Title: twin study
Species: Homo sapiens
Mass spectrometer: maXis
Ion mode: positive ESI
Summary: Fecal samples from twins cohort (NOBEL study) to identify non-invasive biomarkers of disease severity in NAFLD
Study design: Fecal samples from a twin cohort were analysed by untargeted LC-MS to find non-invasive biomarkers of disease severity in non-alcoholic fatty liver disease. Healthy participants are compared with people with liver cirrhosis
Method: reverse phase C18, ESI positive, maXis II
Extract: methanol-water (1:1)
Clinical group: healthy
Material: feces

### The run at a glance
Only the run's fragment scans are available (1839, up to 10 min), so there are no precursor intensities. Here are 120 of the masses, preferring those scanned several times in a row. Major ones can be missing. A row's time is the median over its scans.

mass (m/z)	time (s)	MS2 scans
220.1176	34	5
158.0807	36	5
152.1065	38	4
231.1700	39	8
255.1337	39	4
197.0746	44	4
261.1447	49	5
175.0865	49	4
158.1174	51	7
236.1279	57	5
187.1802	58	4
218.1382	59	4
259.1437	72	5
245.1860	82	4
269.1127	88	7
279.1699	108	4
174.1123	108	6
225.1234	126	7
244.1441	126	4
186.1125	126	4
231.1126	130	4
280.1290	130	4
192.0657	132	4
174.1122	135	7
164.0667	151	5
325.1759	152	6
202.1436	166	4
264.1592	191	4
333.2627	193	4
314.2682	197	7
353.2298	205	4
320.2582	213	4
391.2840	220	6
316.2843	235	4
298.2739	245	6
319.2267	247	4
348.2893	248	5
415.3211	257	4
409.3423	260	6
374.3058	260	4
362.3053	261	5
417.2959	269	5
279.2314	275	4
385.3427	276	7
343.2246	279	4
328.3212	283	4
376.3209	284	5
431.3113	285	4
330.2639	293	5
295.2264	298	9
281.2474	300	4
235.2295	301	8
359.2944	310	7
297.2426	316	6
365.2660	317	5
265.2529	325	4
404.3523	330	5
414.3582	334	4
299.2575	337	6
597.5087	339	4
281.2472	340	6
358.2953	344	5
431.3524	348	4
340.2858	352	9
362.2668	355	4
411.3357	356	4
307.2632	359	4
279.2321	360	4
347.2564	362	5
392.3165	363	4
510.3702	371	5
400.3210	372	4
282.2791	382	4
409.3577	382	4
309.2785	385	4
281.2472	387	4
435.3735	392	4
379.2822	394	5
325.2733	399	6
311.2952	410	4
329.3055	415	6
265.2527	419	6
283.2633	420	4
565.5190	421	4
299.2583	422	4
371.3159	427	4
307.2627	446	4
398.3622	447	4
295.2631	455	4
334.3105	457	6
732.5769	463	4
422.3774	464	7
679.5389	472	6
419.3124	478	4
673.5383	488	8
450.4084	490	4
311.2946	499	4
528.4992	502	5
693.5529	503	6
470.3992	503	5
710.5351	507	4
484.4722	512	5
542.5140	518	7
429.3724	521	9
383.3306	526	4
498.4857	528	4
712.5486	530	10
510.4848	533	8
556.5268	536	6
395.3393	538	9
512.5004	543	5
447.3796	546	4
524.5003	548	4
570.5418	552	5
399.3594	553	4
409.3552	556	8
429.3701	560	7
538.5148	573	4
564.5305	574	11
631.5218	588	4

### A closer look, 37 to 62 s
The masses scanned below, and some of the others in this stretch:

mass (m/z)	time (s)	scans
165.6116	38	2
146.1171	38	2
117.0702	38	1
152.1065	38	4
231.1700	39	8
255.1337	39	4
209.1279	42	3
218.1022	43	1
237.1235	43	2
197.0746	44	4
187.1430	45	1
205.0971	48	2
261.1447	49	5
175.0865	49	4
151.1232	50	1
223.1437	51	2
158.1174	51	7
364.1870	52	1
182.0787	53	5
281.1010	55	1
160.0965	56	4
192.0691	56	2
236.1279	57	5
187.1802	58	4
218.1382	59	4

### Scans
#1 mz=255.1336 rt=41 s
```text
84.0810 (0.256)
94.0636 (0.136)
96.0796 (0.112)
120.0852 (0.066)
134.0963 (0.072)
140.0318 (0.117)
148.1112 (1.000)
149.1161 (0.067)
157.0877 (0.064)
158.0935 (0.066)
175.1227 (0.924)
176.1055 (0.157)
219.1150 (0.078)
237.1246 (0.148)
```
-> [M+H]+ of C12H18N2O4; best candidate, uncertain: pyrraline, NC(CCCCn1c(C=O)ccc1CO)C(=O)O. Estimated probability 0.68.
Peak formulas, by exact mass:
- 84.0810: C5H10N+
- 96.0796: C6H10N+
- 134.0963: C9H12N+
- 148.1112: C10H14N+
- 175.1227: C11H15N2+ loss of CH4O4
- 176.1055: C11H14NO+ loss of CH5NO3
Candidates for C12H18N2O4 [M+H]+, with the chance of each:
- pyrraline, NC(CCCCn1c(C=O)ccc1CO)C(=O)O (68%)
- NC(CCCCc1cc(CO)[nH]c1C=O)C(=O)O (4%)
- not listed (28%)

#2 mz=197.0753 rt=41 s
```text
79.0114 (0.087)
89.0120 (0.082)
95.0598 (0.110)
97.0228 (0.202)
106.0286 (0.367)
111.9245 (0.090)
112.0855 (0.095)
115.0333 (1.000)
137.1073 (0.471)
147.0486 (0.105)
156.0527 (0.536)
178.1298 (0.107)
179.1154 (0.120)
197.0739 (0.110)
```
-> Small ions: 137.1073 C8H13N2+, 95.0598 C5H7N2+.

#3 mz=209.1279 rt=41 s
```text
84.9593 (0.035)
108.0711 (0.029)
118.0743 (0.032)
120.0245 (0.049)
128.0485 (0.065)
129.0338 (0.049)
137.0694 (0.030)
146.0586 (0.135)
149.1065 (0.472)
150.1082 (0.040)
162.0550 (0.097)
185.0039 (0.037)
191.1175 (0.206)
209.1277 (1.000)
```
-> The ion is C11H17N2O2+. Estimated probability 0.97.
Peak formulas, by exact mass:
- 128.0485: C9H6N+
- 146.0586: C9H8NO+
- 149.1065: C9H13N2+ loss of C2H4O2
- 191.1175: C11H15N2O+ loss of H2O
- 209.1277: C11H17N2O2+ (precursor)

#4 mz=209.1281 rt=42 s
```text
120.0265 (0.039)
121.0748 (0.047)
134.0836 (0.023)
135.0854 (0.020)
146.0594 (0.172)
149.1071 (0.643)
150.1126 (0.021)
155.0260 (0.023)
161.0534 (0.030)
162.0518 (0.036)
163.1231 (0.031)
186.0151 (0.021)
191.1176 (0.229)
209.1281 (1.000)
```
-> The ion is C11H17N2O2+. Estimated probability 0.99.
Peak formulas, by exact mass:
- 121.0748: C7H9N2+ loss of C4H8O2
- 146.0594: C9H8NO+
- 149.1071: C9H13N2+ loss of C2H4O2
- 163.1231: C10H15N2+ loss of CH2O2
- 191.1176: C11H15N2O+ loss of H2O
- 209.1281: C11H17N2O2+ (precursor)

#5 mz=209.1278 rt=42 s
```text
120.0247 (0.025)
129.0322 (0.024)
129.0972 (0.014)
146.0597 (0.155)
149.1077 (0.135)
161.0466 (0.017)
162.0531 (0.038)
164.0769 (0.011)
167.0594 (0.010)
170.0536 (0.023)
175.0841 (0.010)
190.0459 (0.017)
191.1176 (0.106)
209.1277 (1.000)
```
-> Best ion formula, uncertain: C11H17N2O2+. Estimated probability 0.82.
Peak formulas, by exact mass:
- 146.0597: C9H8NO+
- 149.1077: C9H13N2+ loss of C2H4O2
- 191.1176: C11H15N2O+ loss of H2O
- 209.1277: C11H17N2O2+ (precursor)

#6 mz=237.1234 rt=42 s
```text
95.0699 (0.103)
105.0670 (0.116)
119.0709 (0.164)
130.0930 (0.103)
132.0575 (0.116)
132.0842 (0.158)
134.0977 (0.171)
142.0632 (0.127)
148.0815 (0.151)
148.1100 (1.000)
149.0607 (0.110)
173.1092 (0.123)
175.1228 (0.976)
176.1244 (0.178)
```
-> Comes out with scan 1, and together they fit one molecule, C12H18N2O4, as [M+H]+ there and [M+H-H2O]+ here. The ion is then C12H17N2O3+.

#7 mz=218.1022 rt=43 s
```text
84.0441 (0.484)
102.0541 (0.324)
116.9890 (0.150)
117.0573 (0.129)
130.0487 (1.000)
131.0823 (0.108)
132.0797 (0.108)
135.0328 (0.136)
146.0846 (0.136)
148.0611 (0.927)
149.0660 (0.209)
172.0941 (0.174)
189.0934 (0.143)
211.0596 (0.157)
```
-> [M+H]+ of C9H15NO5; best candidate, uncertain: 2-(butanoylamino)pentanedioic acid, CCCC(=O)NC(CCC(=O)O)C(=O)O. Estimated probability 0.50.
Peak formulas, by exact mass:
- 84.0441: C4H6NO+
- 102.0541: C4H8NO2+
- 117.0573: C8H7N+•
- 130.0487: C5H8NO3+ loss of C4H8O2
- 148.0611: C5H10NO4+ loss of C4H6O
Candidates for C9H15NO5 [M+H]+, with the chance of each:
- 2-(butanoylamino)pentanedioic acid, CCCC(=O)NC(CCC(=O)O)C(=O)O (50%)
- not listed (50%)

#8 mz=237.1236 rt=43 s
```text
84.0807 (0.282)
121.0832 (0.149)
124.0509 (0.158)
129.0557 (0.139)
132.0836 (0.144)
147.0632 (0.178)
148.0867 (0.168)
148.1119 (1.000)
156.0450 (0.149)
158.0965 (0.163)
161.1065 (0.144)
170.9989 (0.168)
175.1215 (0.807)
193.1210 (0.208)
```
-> Comes out with scan 1, and the two masses fit one molecule, C12H18N2O4, as [M+H]+ there and [M+H-H2O]+ here. The ion is then C12H17N2O3+.
Peak formulas, by exact mass:
- 84.0807: C5H10N+
- 124.0509: C7H8O2+•
- 148.1119: C10H14N+ loss of C2H3NO3
- 156.0450: C10H6NO+
- 158.0965: C11H12N+ loss of CH5NO3
- 161.1065: C10H13N2+ loss of C2H4O3
- 175.1215: C11H15N2+ loss of CH2O3

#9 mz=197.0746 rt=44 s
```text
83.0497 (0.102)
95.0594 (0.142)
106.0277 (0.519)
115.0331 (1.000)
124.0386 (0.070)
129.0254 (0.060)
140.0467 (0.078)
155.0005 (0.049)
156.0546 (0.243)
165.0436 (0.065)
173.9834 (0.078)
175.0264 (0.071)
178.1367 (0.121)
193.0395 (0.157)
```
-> Small ions: 83.0497 C5H7O+. Ranked ion formulas (unconfirmed): C9H13N2OS+, score 0.22.

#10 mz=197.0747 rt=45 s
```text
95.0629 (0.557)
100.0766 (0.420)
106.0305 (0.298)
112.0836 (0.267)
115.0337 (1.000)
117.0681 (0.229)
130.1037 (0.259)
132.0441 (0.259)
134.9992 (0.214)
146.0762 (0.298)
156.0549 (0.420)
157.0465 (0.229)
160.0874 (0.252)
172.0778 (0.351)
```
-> Not annotated.

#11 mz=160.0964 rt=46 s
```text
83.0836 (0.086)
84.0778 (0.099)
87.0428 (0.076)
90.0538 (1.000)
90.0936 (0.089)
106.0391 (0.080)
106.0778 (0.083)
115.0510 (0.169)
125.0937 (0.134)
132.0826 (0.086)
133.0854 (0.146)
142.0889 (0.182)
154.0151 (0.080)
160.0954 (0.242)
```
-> The ion is C7H14NO3+. Estimated probability 0.99.
Peak formulas, by exact mass:
- 87.0428: C4H7O2+ loss of C3H7NO
- 90.0538: C3H8NO2+ loss of C4H6O
- 133.0854: C6H13O3+ loss of HCN
- 160.0954: C7H14NO3+ (precursor)

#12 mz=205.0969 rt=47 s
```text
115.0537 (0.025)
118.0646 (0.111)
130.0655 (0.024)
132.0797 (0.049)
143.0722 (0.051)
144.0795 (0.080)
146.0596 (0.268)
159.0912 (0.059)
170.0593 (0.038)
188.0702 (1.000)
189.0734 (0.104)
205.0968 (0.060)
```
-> Tryptophan, C11H12N2O2, [M+H]+, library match (level 2). SMILES NC(Cc1c[nH]c2ccccc12)C(=O)O The isomer O=C(O)CNCc1c[nH]c2ccccc12 fits about as well.
Peak formulas, by exact mass:
- 115.0537: C9H7+ loss of C2H6N2O2
- 118.0646: C8H8N+ loss of C3H5NO2
- 130.0655: C9H8N+ loss of C2H5NO2
- 132.0797: C9H10N+ loss of C2H3NO2
- 144.0795: C10H10N+ loss of CH3NO2
- 146.0596: C9H8NO+ loss of C2H5NO
- 159.0912: C10H11N2+ loss of CH2O2
- 170.0593: C11H8NO+ loss of H2O + NH3
- 188.0702: C11H10NO2+ loss of NH3
- 205.0968: C11H13N2O2+ (precursor)

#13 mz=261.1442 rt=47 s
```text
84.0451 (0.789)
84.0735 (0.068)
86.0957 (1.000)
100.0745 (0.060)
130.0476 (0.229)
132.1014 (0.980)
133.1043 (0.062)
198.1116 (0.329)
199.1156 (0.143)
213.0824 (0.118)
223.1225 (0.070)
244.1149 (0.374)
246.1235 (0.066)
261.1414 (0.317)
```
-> [M+H]+ of C11H20N2O5; a weak lead is gamma-Glutamylleucine, CC(C)CC(NC(=O)CCC(N)C(=O)O)C(=O)O or something close to it. This scan alone may not settle the call. Estimated probability 0.55.
Peak formulas, by exact mass:
- 84.0451: C4H6NO+
- 86.0957: C5H12N+
- 100.0745: C5H10NO+
- 132.1014: C6H14NO2+
- 198.1116: C10H16NO3+ loss of CH5NO2
- 261.1414: C11H21N2O5+ (precursor)
Candidates for C11H20N2O5 [M+H]+, with the chance of each:
- gamma-Glutamylleucine, CC(C)CC(NC(=O)CCC(N)C(=O)O)C(=O)O (40%)
- gamma-Glu-Ile, CCC(C)C(NC(=O)CCC(N)C(=O)O)C(=O)O (21%)
- Glu-Leu, CC(C)CC(NC(=O)C(N)CCC(=O)O)C(=O)O (4%)
- 2-[[(4S)-4-amino-4-carboxybutanoyl]amino]hexanoic acid, CCCCC(NC(=O)CCC(N)C(=O)O)C(=O)O (4%)
- not listed (31%)

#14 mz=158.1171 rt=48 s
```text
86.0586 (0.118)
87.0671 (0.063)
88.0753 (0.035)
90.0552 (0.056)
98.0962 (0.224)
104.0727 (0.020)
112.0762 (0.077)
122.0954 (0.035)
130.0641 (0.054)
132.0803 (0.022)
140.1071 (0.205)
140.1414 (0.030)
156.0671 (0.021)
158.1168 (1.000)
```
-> C8H16NO2+; most likely C8H15NO2 as [M+H]+. No structure assigned. Estimated probability 0.81.
Peak formulas, by exact mass:
- 88.0753: C4H10NO+ loss of C4H6O
- 90.0552: C3H8NO2+ loss of C5H8
- 98.0962: C6H12N+ loss of C2H4O2
- 112.0762: C6H10NO+ loss of C2H6O
- 122.0954: C8H12N+ loss of 2 H2O
- 140.1071: C8H14NO+ loss of H2O
- 158.1168: C8H16NO2+ (precursor)

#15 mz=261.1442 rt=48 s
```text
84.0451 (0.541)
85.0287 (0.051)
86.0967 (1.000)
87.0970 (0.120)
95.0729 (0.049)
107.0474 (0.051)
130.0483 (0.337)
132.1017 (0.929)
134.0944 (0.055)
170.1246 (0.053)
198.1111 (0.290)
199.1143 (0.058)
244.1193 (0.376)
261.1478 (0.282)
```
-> C11H20N2O5, [M+H]+: gamma-Glutamylleucine or an isomer (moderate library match). CC(C)CC(NC(=O)CCC(N)C(=O)O)C(=O)O.
Peak formulas, by exact mass:
- 84.0451: C4H6NO+
- 86.0967: C5H12N+
- 132.1017: C6H14NO2+
- 198.1111: C10H16NO3+ loss of CH5NO2

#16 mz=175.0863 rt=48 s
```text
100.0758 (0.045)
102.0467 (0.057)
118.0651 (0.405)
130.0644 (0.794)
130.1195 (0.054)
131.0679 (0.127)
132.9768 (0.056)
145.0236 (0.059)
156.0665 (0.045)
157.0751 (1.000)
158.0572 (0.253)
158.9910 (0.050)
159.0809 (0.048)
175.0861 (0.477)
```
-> C10H11N2O+; most likely C10H10N2O as [M+H]+. No structure assigned. This scan alone may not settle the call. Estimated probability 0.87.
Peak formulas, by exact mass:
- 118.0651: C8H8N+ loss of C2H3NO
- 130.0644: C9H8N+ loss of CH3NO
- 157.0751: C10H9N2+ loss of H2O
- 175.0861: C10H11N2O+ (precursor)

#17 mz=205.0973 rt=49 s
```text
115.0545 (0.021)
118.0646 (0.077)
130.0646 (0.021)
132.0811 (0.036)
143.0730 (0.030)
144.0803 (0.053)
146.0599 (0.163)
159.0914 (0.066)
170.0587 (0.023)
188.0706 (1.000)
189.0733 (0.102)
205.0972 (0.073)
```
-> [M+H]+ of Tryptophan (C11H12N2O2); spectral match. c1[nH]c2ccccc2c1CC(N)C(=O)O Could also be O=C(O)CNCc1c[nH]c2ccccc12.
Peak formulas, by exact mass:
- 118.0646: C8H8N+ loss of C3H5NO2
- 132.0811: C9H10N+ loss of C2H3NO2
- 144.0803: C10H10N+ loss of CH3NO2
- 146.0599: C9H8NO+ loss of C2H5NO
- 159.0914: C10H11N2+ loss of CH2O2
- 170.0587: C11H8NO+ loss of H2O + NH3
- 188.0706: C11H10NO2+ loss of NH3
- 205.0972: C11H13N2O2+ (precursor)

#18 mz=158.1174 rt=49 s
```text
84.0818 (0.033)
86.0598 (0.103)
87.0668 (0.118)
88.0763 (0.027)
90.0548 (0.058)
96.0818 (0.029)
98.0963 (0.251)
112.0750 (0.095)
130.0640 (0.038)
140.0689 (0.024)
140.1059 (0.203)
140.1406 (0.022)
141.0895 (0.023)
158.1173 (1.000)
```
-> C8H16NO2+; most likely C8H15NO2 as [M+H]+. No structure assigned. Estimated probability 0.83.
Peak formulas, by exact mass:
- 86.0598: C4H8NO+ loss of C4H8O
- 88.0763: C4H10NO+ loss of C4H6O
- 90.0548: C3H8NO2+ loss of C5H8
- 98.0963: C6H12N+ loss of C2H4O2
- 112.0750: C6H10NO+ loss of C2H6O
- 140.1059: C8H14NO+ loss of H2O
- 158.1173: C8H16NO2+ (precursor)

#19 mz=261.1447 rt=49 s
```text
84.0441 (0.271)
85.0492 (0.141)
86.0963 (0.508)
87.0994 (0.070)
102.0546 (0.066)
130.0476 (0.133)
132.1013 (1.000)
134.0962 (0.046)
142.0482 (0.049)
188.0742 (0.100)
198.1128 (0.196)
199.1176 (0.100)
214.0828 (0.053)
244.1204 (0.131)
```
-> [M+H]+ of C11H20N2O5; a weak lead is gamma-Glutamylleucine, CC(C)CC(NC(=O)CCC(N)C(=O)O)C(=O)O or something close to it. Estimated probability 0.59.
Peak formulas, by exact mass:
- 84.0441: C4H6NO+
- 86.0963: C5H12N+
- 102.0546: C4H8NO2+
- 132.1013: C6H14NO2+
- 134.0962: C9H12N+
- 198.1128: C10H16NO3+ loss of CH5NO2
Candidates for C11H20N2O5 [M+H]+, with the chance of each:
- gamma-Glutamylleucine, CC(C)CC(NC(=O)CCC(N)C(=O)O)C(=O)O (44%)
- gamma-Glu-Ile, CCC(C)C(NC(=O)CCC(N)C(=O)O)C(=O)O (23%)
- Glu-Leu, CC(C)CC(NC(=O)C(N)CCC(=O)O)C(=O)O (4%)
- 2-[[(4S)-4-amino-4-carboxybutanoyl]amino]hexanoic acid, CCCCC(NC(=O)CCC(N)C(=O)O)C(=O)O (4%)
- not listed (25%)

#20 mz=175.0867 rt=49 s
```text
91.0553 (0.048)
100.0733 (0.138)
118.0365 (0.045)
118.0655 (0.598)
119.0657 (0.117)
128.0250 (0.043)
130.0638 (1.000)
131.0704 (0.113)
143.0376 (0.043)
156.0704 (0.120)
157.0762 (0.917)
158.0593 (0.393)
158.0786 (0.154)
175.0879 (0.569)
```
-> Losses from the precursor: NH3 to 158.0593, H2O to 157.0762. Ranked ion formulas (unconfirmed): C10H11N2O+, score 0.98. If right, neutral C10H10N2O, [M+H]+. If C10H11N2O+: assigned product ions: 158.0593 C10H8NO+, 157.0762 C10H9N2+, 130.0638 C9H8N+, 118.0655 C8H8N+.

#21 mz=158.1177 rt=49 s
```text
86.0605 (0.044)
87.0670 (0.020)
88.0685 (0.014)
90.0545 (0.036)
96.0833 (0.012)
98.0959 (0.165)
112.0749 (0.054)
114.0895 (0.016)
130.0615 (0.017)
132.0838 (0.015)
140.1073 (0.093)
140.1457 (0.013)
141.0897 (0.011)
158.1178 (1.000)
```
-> C8H16NO2+; most likely C8H15NO2 as [M+H]+. No structure assigned. Estimated probability 0.80.
Peak formulas, by exact mass:
- 86.0605: C4H8NO+ loss of C4H8O
- 90.0545: C3H8NO2+ loss of C5H8
- 98.0959: C6H12N+ loss of C2H4O2
- 112.0749: C6H10NO+ loss of C2H6O
- 140.1073: C8H14NO+ loss of H2O
- 141.0897: C8H13O2+ loss of NH3
- 158.1178: C8H16NO2+ (precursor)

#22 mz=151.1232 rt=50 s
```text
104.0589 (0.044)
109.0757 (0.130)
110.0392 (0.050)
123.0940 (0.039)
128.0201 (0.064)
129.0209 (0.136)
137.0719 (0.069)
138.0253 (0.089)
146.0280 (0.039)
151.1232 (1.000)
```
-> Best ion formula, uncertain: C9H15N2+. This spectrum alone may not be enough to confirm it.

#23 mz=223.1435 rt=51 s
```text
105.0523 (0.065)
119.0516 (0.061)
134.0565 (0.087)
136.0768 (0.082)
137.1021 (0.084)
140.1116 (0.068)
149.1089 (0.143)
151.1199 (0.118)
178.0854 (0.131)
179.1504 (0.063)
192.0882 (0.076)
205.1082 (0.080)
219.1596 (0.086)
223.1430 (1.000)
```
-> Best ion formula, uncertain: C12H19N2O2+.

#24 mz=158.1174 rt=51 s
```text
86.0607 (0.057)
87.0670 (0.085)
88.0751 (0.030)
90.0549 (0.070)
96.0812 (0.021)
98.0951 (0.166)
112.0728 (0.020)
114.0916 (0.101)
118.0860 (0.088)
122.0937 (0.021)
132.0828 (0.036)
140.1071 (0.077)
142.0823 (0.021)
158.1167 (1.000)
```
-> C8H16NO2+; most likely C8H15NO2 as [M+H]+. No structure assigned. Estimated probability 0.81.
Peak formulas, by exact mass:
- 86.0607: C4H8NO+ loss of C4H8O
- 88.0751: C4H10NO+ loss of C4H6O
- 90.0549: C3H8NO2+ loss of C5H8
- 96.0812: C6H10N+ loss of C2H6O2
- 98.0951: C6H12N+ loss of C2H4O2
- 114.0916: C6H12NO+ loss of C2H4O
- 118.0860: C5H12NO2+ loss of C3H4
- 140.1071: C8H14NO+ loss of H2O
- 158.1167: C8H16NO2+ (precursor)
Candidates for C8H15NO2 [M+H]+, with the chance of each:
- 3-morpholin-4-ylbutan-2-one, CC(=O)C(C)N1CCOCC1 (30%)
- not listed (70%)

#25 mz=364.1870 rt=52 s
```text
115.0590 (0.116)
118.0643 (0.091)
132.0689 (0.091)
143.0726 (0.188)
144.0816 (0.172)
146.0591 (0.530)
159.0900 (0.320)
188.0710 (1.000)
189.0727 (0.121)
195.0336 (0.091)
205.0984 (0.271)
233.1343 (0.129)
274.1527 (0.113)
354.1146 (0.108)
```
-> Best ion formula, uncertain: C18H26N3O5+. Estimated probability 0.58.
Peak formulas, by exact mass:
- 118.0643: C8H8N+
- 143.0726: C10H9N+•
- 144.0816: C10H10N+
- 146.0591: C9H8NO+
- 188.0710: C11H10NO2+
- 274.1527: C15H20N3O2+ loss of C3H6O3
Candidates for C18H22N2O5 [M+NH4]+, with the chance of each:
- O=C(O)CCCCCC(=O)NC(Cc1c[nH]c2ccccc12)C(=O)O (in silico) (11%)
- COC(=O)CCCCC(=O)NC(Cc1c[nH]c2ccccc12)C(=O)O (in silico) (3%)
- not listed (86%)

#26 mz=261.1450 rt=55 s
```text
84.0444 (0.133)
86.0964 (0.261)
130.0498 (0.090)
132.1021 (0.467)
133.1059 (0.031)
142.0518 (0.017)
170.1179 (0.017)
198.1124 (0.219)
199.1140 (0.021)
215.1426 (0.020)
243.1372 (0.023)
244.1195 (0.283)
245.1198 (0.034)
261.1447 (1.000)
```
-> Neutral formula C11H20N2O5 ([M+H]+); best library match gamma-Glutamylleucine, SMILES C(CC(=O)NC(CC(C)C)C(=O)O)C(N)C(=O)O. Regioisomers cannot be ruled out by MS2.
Peak formulas, by exact mass:
- 84.0444: C4H6NO+
- 86.0964: C5H12N+
- 130.0498: C5H8NO3+
- 132.1021: C6H14NO2+
- 170.1179: C9H16NO2+ loss of C2H5NO3
- 198.1124: C10H16NO3+ loss of CH5NO2
- 261.1447: C11H21N2O5+ (precursor)

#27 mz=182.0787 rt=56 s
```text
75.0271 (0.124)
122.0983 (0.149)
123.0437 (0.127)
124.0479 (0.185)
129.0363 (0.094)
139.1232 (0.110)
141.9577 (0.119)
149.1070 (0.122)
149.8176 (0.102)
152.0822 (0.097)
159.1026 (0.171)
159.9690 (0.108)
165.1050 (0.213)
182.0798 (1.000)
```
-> Not annotated.

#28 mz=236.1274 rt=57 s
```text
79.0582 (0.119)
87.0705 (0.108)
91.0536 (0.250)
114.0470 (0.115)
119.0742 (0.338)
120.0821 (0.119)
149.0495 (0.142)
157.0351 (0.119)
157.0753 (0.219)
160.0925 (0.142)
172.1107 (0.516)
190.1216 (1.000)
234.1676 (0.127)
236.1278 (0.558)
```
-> C13H18NO3+; most likely C13H17NO3 as [M+H]+. No structure assigned. Estimated probability 0.79.
Peak formulas, by exact mass:
- 91.0536: C7H7+
- 114.0470: C9H6+•
- 172.1107: C12H14N+ loss of CH2O2 + H2O
- 190.1216: C12H16NO+ loss of CH2O2
- 236.1278: C13H18NO3+ (precursor)

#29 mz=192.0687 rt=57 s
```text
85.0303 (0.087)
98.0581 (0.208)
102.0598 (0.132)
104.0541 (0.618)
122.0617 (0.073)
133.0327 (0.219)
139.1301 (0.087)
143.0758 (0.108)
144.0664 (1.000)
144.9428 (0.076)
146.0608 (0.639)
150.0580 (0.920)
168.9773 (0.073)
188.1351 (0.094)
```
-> Level 2: N-acetyl-dl-methionine | C7H13NO3S | [M+H]+ | CSCCC(NC(C)=O)C(=O)O The spectrum does not separate it from CCCC(=O)NC(CS)C(=O)O.
Peak formulas, by exact mass:
- 150.0580: C5H12NO2S+ loss of C2H2O

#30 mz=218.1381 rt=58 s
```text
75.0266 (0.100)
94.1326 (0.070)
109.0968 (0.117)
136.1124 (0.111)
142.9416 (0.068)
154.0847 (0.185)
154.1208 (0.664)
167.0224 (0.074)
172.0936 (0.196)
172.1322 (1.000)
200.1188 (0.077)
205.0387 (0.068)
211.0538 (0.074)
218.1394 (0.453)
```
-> The ion is C10H20NO4+.

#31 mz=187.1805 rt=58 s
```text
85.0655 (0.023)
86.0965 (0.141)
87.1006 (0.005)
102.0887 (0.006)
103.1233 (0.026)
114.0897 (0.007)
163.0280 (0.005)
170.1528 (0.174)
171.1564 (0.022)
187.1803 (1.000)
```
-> C10H23N2O+; most likely C10H22N2O as [M+H]+. No structure assigned. Estimated probability 0.99.
Peak formulas, by exact mass:
- 85.0655: C5H9O+
- 86.0965: C5H12N+
- 103.1233: C5H15N2+ loss of C5H8O
- 170.1528: C10H20NO+ loss of NH3
- 187.1803: C10H23N2O+ (precursor)
Candidates for C10H22N2O [M+H]+, with the chance of each:
- C5:0 Cadaverine, CCCCC(=O)NCCCCCN (in silico) (6%)
- N-(5-aminopentyl)-3-methylbutanamide, CC(C)CC(=O)NCCCCCN (in silico) (5%)
- not listed (89%)

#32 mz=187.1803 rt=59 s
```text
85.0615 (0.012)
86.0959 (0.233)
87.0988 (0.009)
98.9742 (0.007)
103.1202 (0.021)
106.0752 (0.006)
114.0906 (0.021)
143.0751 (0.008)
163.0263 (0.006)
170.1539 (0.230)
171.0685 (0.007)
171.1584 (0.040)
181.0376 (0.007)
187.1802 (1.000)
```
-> C10H23N2O+; most likely C10H22N2O as [M+H]+. No structure assigned. Estimated probability 0.98.
Peak formulas, by exact mass:
- 86.0959: C5H12N+
- 114.0906: C6H12NO+ loss of C4H11N
- 170.1539: C10H20NO+ loss of NH3
- 187.1802: C10H23N2O+ (precursor)
Candidates for C10H22N2O [M+H]+, with the chance of each:
- C5:0 Cadaverine, CCCCC(=O)NCCCCCN (in silico) (6%)
- N-(5-aminopentyl)-3-methylbutanamide, CC(C)CC(=O)NCCCCCN (in silico) (5%)
- not listed (89%)

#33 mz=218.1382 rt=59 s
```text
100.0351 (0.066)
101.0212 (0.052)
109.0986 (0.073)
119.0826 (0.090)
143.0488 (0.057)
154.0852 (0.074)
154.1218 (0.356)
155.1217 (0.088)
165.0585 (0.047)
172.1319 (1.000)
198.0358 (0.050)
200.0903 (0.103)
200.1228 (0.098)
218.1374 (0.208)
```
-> The ion is C10H20NO4+. Estimated probability 0.99.
Peak formulas, by exact mass:
- 154.0852: C8H12NO2+
- 154.1218: C9H16NO+ loss of CH2O2 + H2O
- 172.1319: C9H18NO2+ loss of CH2O2
- 218.1374: C10H20NO4+ (precursor)

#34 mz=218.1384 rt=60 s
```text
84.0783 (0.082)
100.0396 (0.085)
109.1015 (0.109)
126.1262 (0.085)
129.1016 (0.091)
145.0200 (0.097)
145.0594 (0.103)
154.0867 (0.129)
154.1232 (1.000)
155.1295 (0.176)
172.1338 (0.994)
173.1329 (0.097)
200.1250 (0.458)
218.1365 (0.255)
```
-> The ion is C10H20NO4+. Estimated probability 1.00.
Peak formulas, by exact mass:
- 100.0396: C4H6NO2+
- 109.1015: C8H13+
- 154.0867: C8H12NO2+
- 154.1232: C9H16NO+ loss of CH2O2 + H2O
- 172.1338: C9H18NO2+ loss of CH2O2
- 218.1365: C10H20NO4+ (precursor)

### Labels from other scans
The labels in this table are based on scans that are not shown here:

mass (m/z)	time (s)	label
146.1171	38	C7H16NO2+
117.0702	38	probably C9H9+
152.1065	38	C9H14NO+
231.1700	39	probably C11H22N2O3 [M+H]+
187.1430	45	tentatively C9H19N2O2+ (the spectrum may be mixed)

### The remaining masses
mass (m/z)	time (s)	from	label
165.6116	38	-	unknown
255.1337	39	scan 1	tentatively pyrraline, C12H18N2O4 [M+H]+
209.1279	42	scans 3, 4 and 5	C11H17N2O2+
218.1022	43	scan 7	tentatively 2-(butanoylamino)pentanedioic acid, C9H15NO5 [M+H]+
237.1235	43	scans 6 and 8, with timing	probably [M+H-H2O]+ of the molecule that gives 255.1337 (tentatively pyrraline)
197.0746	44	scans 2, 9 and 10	unknown
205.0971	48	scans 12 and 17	putatively Tryptophan or an isomer, C11H12N2O2 [M+H]+
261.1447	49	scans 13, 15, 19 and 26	putatively gamma-Glutamylleucine or an isomer, C11H20N2O5 [M+H]+
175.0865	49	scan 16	probably C10H10N2O [M+H]+
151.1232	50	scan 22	tentatively C9H15N2+
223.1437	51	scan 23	tentatively C12H19N2O2+
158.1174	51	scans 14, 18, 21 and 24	probably C8H15NO2 [M+H]+
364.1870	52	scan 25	tentatively C18H26N3O5+
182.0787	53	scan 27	unknown
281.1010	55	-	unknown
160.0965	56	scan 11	C7H14NO3+
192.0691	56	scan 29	putatively N-acetyl-dl-methionine or an isomer, C7H13NO3S [M+H]+
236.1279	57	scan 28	probably C13H17NO3 [M+H]+
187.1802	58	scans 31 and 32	probably C10H22N2O [M+H]+
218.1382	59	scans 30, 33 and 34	probably C10H20NO4+

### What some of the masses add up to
- At 39 s, 2 masses probably come from one molecule, tentatively pyrraline (C12H18N2O4): 255.1337 [M+H]+ and 237.1235 [M+H-H2O]+.